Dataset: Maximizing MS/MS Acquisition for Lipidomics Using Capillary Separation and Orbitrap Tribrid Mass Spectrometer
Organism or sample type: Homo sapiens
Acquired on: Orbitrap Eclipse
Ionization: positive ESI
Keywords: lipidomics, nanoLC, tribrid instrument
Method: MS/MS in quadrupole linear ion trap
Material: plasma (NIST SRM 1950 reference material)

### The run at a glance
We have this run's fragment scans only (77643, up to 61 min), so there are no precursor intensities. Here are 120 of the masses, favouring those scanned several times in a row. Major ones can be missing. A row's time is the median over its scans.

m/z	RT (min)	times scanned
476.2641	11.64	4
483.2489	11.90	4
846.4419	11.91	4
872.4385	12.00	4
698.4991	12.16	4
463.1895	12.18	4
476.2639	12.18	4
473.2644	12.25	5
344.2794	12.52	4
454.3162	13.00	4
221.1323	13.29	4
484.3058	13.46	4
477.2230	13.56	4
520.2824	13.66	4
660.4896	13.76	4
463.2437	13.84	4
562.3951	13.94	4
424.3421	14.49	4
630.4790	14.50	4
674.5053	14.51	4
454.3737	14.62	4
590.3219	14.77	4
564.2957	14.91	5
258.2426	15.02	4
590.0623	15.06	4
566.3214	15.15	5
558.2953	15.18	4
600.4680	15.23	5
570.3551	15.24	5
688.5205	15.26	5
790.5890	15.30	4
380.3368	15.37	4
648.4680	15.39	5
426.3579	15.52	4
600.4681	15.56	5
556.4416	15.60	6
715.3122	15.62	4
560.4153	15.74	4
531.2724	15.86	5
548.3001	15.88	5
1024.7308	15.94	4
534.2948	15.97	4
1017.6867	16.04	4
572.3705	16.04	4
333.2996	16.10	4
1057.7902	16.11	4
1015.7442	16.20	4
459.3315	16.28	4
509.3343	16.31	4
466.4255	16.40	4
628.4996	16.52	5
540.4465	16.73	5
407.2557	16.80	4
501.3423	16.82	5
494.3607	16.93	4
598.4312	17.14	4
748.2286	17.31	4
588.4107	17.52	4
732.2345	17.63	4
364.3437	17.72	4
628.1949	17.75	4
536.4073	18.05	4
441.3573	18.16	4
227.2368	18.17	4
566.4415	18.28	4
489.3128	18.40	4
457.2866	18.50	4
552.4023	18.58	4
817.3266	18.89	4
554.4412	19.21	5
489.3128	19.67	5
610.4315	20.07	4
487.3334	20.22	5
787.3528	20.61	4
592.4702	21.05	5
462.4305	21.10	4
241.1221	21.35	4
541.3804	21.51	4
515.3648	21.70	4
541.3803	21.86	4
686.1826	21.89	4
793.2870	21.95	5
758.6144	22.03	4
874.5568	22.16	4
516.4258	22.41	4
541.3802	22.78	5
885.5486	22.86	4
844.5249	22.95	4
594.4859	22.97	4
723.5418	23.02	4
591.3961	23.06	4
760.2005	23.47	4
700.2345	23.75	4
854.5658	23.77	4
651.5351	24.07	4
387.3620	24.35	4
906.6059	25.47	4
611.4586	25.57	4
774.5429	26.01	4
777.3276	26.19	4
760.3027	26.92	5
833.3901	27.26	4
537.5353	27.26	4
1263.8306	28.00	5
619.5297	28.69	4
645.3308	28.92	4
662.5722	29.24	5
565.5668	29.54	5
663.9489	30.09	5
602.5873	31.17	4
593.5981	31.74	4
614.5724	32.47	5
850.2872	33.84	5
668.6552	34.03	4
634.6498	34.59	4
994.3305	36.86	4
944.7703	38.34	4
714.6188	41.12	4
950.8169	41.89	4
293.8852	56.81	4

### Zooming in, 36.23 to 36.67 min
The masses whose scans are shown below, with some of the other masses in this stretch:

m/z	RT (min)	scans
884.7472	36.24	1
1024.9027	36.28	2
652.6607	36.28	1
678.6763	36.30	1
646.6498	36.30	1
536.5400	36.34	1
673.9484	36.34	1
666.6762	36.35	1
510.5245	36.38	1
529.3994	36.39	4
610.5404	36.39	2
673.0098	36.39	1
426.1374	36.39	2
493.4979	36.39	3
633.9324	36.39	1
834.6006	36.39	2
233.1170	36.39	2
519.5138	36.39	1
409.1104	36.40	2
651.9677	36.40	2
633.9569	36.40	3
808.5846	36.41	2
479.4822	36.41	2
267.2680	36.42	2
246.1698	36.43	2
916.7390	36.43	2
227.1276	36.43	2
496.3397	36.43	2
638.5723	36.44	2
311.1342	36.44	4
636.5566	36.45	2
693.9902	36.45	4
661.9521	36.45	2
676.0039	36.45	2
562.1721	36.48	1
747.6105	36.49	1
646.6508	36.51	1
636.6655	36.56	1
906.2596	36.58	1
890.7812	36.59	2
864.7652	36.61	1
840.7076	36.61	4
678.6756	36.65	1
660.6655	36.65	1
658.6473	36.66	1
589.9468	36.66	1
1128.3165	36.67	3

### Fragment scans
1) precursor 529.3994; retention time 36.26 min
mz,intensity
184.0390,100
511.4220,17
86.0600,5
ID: Formula candidates: C32H53N2O4+, score 0.24.

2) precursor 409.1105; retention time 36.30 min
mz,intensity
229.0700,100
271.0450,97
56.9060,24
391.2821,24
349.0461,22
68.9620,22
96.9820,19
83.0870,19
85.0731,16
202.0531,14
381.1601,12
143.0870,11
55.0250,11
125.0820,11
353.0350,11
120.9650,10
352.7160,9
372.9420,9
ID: Tentative composition C17H22NaO10+.

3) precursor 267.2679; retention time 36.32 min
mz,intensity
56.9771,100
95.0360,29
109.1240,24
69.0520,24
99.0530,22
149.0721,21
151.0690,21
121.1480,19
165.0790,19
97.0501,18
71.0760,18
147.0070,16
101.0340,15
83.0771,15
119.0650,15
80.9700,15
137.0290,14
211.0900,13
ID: Unassigned.

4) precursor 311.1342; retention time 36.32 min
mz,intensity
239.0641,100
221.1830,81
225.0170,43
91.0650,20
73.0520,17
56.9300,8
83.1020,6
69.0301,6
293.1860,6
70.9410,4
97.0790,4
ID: Reads as siloxane background ion. A better scan would help confirm this. (p = 0.93)

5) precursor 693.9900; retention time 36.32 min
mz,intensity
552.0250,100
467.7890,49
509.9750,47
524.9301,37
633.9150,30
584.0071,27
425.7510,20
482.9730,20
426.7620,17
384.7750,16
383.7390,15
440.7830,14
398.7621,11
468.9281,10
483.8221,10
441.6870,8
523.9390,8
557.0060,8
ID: Reads as inorganic or metal-containing ion. (p = 0.65)

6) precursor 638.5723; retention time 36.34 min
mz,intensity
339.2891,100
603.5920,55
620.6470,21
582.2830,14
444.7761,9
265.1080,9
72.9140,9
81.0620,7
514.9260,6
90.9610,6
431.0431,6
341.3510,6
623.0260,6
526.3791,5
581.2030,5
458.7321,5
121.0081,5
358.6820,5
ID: Likely formula C39H72O5 ([M+NH4]+, ion C39H76NO5+). (p = 0.79).
Fragment ions:
  339.2891 C21H39O3+

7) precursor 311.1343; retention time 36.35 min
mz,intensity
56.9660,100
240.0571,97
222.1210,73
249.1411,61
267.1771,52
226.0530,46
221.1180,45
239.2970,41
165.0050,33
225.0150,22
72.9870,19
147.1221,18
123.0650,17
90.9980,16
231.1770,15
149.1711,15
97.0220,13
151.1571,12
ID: Reads as siloxane background ion. A better scan would help confirm this. (p = 0.93)

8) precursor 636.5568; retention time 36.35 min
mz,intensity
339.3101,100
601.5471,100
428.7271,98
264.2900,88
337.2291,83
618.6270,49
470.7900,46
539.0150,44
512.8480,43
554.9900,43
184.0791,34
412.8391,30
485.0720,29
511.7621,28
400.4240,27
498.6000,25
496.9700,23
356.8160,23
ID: Tentative composition C39H74NO5+. A better scan would help confirm this. Some main peaks are unassigned, so the spectrum may be mixed.

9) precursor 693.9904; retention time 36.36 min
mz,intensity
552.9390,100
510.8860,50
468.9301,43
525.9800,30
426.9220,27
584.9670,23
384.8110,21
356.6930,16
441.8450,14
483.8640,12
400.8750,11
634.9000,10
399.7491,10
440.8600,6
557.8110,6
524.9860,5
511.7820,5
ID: Reads as inorganic or metal-containing ion. (p = 0.65)

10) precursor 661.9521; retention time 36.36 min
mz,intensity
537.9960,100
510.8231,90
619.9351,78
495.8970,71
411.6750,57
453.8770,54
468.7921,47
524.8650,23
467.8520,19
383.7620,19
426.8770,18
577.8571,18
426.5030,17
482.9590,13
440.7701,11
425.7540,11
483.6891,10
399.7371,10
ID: Reads as inorganic or metal-containing ion. (p = 0.65)

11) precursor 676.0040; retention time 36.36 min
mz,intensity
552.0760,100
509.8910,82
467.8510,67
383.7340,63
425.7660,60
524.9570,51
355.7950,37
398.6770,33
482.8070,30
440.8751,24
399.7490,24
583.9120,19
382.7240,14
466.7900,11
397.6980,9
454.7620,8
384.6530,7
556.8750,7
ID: Reads as inorganic or metal-containing ion. (p = 0.65)

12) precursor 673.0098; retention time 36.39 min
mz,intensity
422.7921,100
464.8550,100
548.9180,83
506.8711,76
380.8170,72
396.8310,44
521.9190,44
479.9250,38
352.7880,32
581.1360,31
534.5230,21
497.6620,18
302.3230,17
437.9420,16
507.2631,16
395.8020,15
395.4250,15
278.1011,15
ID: Reads as inorganic or metal-containing ion. (p = 0.65)

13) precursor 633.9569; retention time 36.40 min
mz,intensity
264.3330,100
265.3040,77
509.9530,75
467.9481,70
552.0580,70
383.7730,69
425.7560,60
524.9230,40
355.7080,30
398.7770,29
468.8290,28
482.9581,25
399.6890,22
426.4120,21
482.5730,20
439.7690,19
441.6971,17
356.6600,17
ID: Reads as inorganic or metal-containing ion. (p = 0.65)

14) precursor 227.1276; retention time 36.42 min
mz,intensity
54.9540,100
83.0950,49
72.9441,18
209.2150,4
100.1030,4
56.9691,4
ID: Composition C12H19O4+; not identified further. A better scan would help confirm this. Some main peaks are unassigned, so the spectrum may be mixed.

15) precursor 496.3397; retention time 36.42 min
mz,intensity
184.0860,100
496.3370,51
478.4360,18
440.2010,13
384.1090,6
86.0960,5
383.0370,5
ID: Tentative composition C24H51NO7P+. (p = 0.53).
Fragment ions:
  496.3370 precursor
  86.0960 C5H12N+

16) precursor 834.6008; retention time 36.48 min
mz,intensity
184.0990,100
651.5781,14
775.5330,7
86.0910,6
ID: Tentative composition C48H85NO8P+. A better scan would help confirm this. Some main peaks are unassigned, so the spectrum may be mixed.

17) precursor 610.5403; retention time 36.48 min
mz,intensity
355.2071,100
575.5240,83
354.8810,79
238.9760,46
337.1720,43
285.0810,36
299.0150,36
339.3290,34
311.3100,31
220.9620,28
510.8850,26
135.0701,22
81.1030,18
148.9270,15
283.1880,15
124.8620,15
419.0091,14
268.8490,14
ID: Tentative composition C37H72NO5+.

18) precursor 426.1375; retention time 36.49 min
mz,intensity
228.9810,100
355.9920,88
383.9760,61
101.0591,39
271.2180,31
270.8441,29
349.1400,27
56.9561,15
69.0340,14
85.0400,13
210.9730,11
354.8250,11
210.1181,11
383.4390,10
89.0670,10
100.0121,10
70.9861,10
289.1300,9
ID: Unassigned.

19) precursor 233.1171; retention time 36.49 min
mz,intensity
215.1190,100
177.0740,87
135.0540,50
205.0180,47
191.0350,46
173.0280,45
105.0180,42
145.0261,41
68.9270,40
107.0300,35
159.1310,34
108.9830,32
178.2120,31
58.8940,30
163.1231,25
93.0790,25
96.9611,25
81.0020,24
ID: No annotation.

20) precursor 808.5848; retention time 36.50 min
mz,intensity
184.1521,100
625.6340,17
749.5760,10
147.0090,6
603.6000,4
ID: Tentative composition C46H83NO8P+. Some main peaks are unassigned, so the spectrum may be mixed.

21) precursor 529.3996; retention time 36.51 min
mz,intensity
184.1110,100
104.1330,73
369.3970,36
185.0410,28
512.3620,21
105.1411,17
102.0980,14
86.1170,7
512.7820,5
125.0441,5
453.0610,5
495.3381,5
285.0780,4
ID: Tentative composition C32H53N2O4+.

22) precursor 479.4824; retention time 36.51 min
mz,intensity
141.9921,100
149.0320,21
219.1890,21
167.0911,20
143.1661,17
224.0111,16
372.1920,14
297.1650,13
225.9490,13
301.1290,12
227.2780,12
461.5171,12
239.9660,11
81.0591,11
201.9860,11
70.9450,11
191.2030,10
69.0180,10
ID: No confident match or formula.

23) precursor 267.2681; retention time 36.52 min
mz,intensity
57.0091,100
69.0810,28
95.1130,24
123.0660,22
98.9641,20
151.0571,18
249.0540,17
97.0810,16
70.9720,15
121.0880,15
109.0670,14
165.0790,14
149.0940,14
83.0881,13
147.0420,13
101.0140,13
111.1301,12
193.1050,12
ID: Unassigned.

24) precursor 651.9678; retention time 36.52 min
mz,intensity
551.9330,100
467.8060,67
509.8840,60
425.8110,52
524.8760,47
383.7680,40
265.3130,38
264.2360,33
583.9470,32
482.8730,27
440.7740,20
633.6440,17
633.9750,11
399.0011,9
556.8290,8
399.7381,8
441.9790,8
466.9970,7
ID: Reads as inorganic or metal-containing ion. (p = 0.65)

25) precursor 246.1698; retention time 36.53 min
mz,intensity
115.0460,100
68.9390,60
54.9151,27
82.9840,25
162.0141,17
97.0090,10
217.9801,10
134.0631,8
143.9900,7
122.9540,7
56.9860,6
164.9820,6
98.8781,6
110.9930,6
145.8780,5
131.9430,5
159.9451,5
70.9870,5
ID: Tentative composition C12H24NO4+. A better scan would help confirm this. Some main peaks are unassigned, so the spectrum may be mixed.

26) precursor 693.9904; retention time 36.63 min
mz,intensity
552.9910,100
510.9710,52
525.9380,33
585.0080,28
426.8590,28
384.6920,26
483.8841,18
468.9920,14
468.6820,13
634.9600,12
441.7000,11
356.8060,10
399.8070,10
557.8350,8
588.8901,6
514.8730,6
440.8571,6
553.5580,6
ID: Reads as inorganic or metal-containing ion. (p = 0.65)

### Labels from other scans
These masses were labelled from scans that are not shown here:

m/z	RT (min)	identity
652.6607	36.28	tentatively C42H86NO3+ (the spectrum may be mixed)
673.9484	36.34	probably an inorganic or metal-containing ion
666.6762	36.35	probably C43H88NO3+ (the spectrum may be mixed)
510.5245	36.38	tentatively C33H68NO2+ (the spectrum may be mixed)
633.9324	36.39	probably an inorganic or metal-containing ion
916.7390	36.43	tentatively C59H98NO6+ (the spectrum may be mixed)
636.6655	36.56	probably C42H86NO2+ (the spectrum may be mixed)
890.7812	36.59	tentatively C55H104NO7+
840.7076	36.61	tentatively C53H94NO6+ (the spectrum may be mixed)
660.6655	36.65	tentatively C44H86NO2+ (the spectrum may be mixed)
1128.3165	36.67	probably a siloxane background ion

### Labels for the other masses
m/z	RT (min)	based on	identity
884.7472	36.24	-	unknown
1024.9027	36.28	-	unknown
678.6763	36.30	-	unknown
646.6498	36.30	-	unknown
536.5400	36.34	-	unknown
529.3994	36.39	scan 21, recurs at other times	tentatively C32H53N2O4+ (perhaps background, or a peak's tail)
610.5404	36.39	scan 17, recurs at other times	tentatively C37H72NO5+ (perhaps background, or a peak's tail)
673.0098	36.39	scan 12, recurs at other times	probably an inorganic or metal-containing ion (perhaps background, or a peak's tail)
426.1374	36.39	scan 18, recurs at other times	unknown (perhaps background, or a peak's tail)
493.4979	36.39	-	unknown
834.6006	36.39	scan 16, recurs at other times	tentatively C48H85NO8P+ (the spectrum may be mixed) (perhaps background, or a peak's tail)
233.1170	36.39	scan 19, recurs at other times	unknown (perhaps background, or a peak's tail)
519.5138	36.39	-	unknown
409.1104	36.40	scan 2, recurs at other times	tentatively C17H22NaO10+ (perhaps background, or a peak's tail)
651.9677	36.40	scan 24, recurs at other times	probably an inorganic or metal-containing ion (perhaps background, or a peak's tail)
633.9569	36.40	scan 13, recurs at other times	probably an inorganic or metal-containing ion (perhaps background, or a peak's tail)
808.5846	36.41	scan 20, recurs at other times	tentatively C46H83NO8P+ (the spectrum may be mixed) (perhaps background, or a peak's tail)
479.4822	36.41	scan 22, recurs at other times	unknown (perhaps background, or a peak's tail)
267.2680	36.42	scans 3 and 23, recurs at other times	unknown (perhaps background, or a peak's tail)
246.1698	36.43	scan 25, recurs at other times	tentatively C12H24NO4+ (the spectrum may be mixed) (perhaps background, or a peak's tail)
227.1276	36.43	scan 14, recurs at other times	probably C12H19O4+ (the spectrum may be mixed) (perhaps background, or a peak's tail)
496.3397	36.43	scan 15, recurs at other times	tentatively C24H51NO7P+ (perhaps background, or a peak's tail)
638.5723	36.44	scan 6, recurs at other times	probably C39H72O5 [M+NH4]+ (perhaps background, or a peak's tail)
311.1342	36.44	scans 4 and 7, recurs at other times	probably a siloxane background ion (perhaps background, or a peak's tail)
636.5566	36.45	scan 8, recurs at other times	tentatively C39H74NO5+ (the spectrum may be mixed) (perhaps background, or a peak's tail)
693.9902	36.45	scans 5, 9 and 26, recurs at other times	probably an inorganic or metal-containing ion (perhaps background, or a peak's tail)
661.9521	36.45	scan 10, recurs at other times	probably an inorganic or metal-containing ion (perhaps background, or a peak's tail)
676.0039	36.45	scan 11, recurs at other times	probably an inorganic or metal-containing ion (perhaps background, or a peak's tail)
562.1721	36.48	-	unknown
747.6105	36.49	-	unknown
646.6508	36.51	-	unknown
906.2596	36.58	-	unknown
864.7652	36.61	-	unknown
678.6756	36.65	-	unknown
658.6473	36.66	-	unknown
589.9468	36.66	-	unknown